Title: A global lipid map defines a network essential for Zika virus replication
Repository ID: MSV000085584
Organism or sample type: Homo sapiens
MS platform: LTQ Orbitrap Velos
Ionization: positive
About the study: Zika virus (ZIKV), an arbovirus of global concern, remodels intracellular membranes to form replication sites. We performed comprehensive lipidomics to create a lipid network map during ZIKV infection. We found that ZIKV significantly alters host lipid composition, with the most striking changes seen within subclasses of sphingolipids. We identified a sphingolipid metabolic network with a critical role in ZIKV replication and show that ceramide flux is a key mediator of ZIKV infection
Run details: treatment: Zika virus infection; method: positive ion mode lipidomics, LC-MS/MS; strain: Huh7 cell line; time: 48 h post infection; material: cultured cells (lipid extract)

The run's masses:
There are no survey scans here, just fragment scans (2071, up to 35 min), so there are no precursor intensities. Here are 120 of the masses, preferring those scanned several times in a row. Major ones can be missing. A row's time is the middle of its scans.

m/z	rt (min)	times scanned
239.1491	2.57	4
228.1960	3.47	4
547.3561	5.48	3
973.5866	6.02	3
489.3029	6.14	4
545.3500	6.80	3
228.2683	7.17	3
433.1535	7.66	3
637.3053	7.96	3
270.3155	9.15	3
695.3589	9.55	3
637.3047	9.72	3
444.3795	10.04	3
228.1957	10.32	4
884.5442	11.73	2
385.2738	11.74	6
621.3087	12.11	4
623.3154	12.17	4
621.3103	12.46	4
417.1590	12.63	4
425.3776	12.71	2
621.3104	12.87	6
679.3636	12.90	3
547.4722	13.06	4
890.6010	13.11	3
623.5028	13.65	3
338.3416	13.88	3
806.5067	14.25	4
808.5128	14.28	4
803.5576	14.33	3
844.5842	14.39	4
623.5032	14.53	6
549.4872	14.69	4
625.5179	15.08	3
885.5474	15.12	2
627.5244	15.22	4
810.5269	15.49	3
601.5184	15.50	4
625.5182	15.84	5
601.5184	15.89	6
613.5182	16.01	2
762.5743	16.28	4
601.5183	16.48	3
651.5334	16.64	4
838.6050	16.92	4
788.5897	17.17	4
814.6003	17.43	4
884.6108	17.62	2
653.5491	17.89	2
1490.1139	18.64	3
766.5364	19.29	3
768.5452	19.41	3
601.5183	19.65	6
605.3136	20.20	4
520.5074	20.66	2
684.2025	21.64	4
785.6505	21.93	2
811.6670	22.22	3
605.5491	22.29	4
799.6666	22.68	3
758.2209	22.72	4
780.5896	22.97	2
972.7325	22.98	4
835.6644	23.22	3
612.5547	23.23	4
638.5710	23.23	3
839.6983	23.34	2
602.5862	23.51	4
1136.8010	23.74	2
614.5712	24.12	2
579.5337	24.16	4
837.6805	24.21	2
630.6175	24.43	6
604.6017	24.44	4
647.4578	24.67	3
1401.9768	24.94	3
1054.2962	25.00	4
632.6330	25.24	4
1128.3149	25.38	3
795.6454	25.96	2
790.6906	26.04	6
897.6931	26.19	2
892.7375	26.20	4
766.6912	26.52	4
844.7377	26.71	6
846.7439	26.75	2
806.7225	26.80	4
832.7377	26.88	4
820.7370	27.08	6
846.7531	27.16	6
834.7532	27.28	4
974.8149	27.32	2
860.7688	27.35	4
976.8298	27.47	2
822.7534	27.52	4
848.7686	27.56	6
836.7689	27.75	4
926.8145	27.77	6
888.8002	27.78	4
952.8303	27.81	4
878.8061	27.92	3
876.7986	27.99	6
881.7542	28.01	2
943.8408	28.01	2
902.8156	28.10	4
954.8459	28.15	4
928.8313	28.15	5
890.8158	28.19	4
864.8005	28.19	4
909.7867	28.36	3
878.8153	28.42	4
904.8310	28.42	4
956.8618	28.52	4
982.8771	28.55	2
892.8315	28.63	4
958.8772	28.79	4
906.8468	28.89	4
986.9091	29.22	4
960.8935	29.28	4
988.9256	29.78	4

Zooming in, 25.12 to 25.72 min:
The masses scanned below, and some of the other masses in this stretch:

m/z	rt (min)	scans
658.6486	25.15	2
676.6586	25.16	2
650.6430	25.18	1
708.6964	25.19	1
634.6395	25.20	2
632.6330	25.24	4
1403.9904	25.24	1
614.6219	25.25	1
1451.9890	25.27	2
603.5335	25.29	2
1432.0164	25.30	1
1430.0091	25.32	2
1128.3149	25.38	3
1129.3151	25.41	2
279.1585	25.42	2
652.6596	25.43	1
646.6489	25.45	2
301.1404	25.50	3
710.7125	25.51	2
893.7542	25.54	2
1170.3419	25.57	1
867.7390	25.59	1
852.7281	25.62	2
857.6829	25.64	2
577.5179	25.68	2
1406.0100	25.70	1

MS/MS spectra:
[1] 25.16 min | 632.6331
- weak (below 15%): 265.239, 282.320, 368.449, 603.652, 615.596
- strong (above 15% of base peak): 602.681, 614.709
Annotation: Composition C42H82NO2+; not identified further. A better scan would help confirm this. Much of the strong signal is not assigned to this ion.

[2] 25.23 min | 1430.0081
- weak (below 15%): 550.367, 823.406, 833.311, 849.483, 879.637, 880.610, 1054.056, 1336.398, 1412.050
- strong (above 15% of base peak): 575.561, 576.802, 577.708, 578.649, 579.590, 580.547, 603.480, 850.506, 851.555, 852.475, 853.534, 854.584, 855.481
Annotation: Ion formula probably C79H147O17P2+. This ion alone may not settle the call. Much of the strong signal is not assigned to this ion.

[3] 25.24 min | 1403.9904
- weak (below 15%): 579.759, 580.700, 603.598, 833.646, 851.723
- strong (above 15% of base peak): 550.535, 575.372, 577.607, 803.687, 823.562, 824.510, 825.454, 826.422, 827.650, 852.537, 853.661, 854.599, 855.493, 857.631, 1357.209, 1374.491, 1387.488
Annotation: Ion formula probably C77H145O17P2+. This ion alone may not settle the call. Much of the strong signal is not assigned to this ion.

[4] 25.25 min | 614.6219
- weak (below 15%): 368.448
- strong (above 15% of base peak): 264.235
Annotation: Composition C42H80NO+; not identified further. A better scan would help confirm this. Much of the strong signal is not assigned to this ion.

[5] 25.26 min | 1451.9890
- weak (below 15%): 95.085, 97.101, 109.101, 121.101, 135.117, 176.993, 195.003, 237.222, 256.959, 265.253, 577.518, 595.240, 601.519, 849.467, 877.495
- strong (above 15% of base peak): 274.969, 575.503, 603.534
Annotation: C79H146NaO17P2+; most likely C79H146O17P2 as [M+Na]+. No structure assigned. Likely class: Glycerophospholipids.
Assigned peaks: 274.969: C3H10NaO9P2+; 265.253: C18H33O+; 256.959: C3H8NaO8P2+; 95.085: C7H11+

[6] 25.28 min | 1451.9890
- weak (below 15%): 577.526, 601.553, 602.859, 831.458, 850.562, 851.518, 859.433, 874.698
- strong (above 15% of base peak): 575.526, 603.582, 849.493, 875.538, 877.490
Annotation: Ion formula probably C79H146NaO17P2+. A better scan would help confirm this. Much of the strong signal is not assigned to this ion.

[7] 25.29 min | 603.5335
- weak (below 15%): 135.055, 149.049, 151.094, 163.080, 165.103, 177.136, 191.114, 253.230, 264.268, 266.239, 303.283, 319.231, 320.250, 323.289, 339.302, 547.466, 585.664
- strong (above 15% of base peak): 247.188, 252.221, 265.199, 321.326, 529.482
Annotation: Composition C39H71O4+; not identified further. A better scan would help confirm this.

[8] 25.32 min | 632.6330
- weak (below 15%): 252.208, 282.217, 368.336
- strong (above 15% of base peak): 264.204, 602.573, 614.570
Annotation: Composition C42H82NO2+; not identified further. A better scan would help confirm this. Much of the strong signal is not assigned to this ion.

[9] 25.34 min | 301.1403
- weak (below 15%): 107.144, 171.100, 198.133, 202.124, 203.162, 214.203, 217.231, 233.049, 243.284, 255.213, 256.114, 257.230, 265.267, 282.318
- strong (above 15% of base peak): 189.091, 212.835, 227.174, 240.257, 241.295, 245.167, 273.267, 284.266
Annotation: Composition C16H22NaO4+; not identified further. This ion alone may not settle the call.

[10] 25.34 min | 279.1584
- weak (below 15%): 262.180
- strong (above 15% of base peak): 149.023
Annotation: C16H23O4+; most likely C16H22O4 as [M+H]+. No structure assigned. Likely class: Benzene and substituted derivatives.
Ranked candidates for C16H22O4 [M+H]+: 0.27 Dibutyl phthalate, CCCCOC(=O)c1ccccc1C(=O)OCCCC; 0.09 Diisobutyl phthalate, CC(C)COC(=O)c1ccccc1C(=O)OCC(C)C; 0.07 Octyl hydrogen phthalate, CCCCCCCCOC(=O)c1ccccc1C(=O)O; 0.57 something else
Assigned peaks: 149.023: C8H5O3+

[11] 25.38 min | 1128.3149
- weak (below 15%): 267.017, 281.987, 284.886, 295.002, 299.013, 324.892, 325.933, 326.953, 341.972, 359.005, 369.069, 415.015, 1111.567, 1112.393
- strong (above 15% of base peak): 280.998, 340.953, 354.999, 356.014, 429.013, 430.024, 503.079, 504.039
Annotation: Reads as siloxane background ion. A better scan would help confirm this.

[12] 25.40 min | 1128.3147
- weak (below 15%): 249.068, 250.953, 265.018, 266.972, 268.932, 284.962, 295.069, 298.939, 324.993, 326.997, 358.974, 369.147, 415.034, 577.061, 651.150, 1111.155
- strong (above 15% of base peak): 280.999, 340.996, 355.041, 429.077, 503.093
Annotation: Reads as siloxane background ion. A better scan would help confirm this.

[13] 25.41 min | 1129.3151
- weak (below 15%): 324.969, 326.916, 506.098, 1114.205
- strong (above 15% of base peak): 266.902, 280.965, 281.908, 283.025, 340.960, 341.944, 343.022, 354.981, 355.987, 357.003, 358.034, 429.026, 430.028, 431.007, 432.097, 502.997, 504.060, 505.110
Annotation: Reads as siloxane background ion. A better scan would help confirm this.

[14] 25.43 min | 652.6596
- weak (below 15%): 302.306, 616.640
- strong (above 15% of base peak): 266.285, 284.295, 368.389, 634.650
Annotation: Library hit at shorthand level: Cer 42:0;O2 | C42H85NO3 | [M+H]+. Sum composition; the individual chains are not resolved. Compound class: ceramide.
Assigned peaks: 634.650: C42H84NO2+ loss of H2O; 616.640: C42H82NO+ loss of 2 H2O; 368.389: C24H50NO+; 302.306: C18H40NO2+; 284.295: C18H38NO+; 266.285: C18H36N+

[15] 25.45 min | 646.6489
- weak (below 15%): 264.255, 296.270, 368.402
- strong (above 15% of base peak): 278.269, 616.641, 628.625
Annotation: Composition C43H84NO2+; not identified further. A better scan would help confirm this. Much of the strong signal is not assigned to this ion.

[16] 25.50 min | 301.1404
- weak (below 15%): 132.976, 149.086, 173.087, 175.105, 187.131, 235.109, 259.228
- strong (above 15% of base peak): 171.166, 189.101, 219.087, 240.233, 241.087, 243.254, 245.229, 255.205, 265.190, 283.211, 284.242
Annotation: Ion formula probably C16H22NaO4+. A better scan would help confirm this.

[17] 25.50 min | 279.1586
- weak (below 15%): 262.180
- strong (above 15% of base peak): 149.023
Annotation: C16H23O4+; most likely C16H22O4 as [M+H]+. No structure assigned.
Ranked candidates for C16H22O4 [M+H]+: 0.29 Diisobutyl phthalate, CC(C)COC(=O)c1ccccc1C(=O)OCC(C)C; 0.07 Dibutyl phthalate, CCCCOC(=O)c1ccccc1C(=O)OCCCC; 0.05 Octyl hydrogen phthalate, CCCCCCCCOC(=O)c1ccccc1C(=O)O; 0.59 something else
Assigned peaks: 149.023: C8H5O3+

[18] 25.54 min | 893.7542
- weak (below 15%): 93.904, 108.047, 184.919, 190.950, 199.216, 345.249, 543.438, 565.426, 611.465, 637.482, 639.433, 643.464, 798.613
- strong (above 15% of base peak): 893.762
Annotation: Composition C53H101N2O8+; not identified further. This ion alone may not settle the call.

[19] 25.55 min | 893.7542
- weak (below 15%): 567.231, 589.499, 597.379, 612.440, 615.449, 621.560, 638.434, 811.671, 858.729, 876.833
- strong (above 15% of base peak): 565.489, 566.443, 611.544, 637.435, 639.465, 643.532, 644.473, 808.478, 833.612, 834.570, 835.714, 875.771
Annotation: Composition C53H101N2O8+; not identified further. This ion alone may not settle the call.

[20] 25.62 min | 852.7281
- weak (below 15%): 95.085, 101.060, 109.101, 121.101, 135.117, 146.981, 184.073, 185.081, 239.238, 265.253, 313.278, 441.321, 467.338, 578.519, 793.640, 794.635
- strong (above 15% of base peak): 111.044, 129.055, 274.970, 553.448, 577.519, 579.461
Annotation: Ion formula probably C51H98NO8+.
Assigned peaks: 579.461: C35H63O6+; 577.519: C37H69O4+; 553.448: C33H61O6+; 467.338: C27H47O6+; 441.321: C25H45O6+; 265.253: C18H33O+; 239.238: C16H31O+; 185.081: C9H13O4+; 135.117: C10H15+; 129.055: C6H9O3+; 111.044: C6H7O2+; 109.101: C8H13+; 101.060: C5H9O2+; 95.085: C7H11+

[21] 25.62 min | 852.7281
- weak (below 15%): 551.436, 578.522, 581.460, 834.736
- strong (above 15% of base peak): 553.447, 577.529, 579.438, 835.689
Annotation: Composition C51H98NO8+; not identified further. A better scan would help confirm this.

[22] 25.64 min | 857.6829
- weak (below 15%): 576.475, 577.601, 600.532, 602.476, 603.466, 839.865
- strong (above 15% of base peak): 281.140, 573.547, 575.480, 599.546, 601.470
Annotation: Composition C51H94NaO8+; not identified further. A better scan would help confirm this.

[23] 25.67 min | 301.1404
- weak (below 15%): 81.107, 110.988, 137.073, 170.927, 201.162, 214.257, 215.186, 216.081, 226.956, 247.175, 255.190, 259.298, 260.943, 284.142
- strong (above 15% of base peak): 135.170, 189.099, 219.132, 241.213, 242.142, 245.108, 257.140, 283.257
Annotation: Ion formula probably C16H22NaO4+. A better scan would help confirm this.

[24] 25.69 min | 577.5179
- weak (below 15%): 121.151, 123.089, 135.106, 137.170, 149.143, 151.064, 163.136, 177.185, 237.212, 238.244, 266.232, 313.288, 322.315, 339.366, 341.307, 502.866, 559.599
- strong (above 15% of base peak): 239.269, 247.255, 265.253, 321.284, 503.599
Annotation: Ion formula probably C37H69O4+.

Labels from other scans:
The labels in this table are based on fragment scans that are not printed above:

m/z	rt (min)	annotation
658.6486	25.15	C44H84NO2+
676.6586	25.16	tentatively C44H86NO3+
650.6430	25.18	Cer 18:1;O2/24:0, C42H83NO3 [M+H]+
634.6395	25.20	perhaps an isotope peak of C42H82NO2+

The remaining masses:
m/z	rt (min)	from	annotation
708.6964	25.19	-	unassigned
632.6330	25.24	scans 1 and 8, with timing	probably [M+H-H2O]+ of the molecule that gives 650.6430 (Cer 18:1;O2/24:0)
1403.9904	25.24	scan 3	tentatively C77H145O17P2+ (the spectrum may be mixed)
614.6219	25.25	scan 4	probably C42H80NO+ (the spectrum may be mixed)
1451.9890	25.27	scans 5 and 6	probably C79H146O17P2 [M+Na]+
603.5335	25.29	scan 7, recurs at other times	probably C39H71O4+ (perhaps background, or a peak's tail)
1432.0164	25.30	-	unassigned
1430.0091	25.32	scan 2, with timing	probably [M+H]+ of the molecule that gives 1451.9890 (C79H146O17P2)
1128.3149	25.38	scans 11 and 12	probably a siloxane background ion
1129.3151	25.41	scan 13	probably a siloxane background ion
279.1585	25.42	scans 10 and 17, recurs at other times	probably C16H22O4 [M+H]+ (perhaps background, or a peak's tail)
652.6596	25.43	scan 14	putatively Cer 42:0;O2, C42H85NO3 [M+H]+
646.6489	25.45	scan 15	probably C43H84NO2+ (the spectrum may be mixed)
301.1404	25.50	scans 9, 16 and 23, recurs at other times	probably C16H22NaO4+ (perhaps background, or a peak's tail)
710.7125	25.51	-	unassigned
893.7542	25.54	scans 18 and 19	probably C53H101N2O8+
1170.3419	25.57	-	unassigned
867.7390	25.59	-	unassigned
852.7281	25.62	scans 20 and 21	tentatively C51H98NO8+
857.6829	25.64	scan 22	probably C51H94NaO8+
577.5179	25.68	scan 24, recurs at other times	tentatively C37H69O4+ (perhaps background, or a peak's tail)
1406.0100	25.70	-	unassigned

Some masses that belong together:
- At 25.18 min, 2 masses probably come from one molecule, Cer 18:1;O2/24:0 (C42H83NO3): 650.6430 [M+H]+ and 632.6330 [M+H-H2O]+.
- At 25.27 min, 2 masses probably come from one molecule, C79H146O17P2: 1451.9890 [M+Na]+ and 1430.0091 [M+H]+.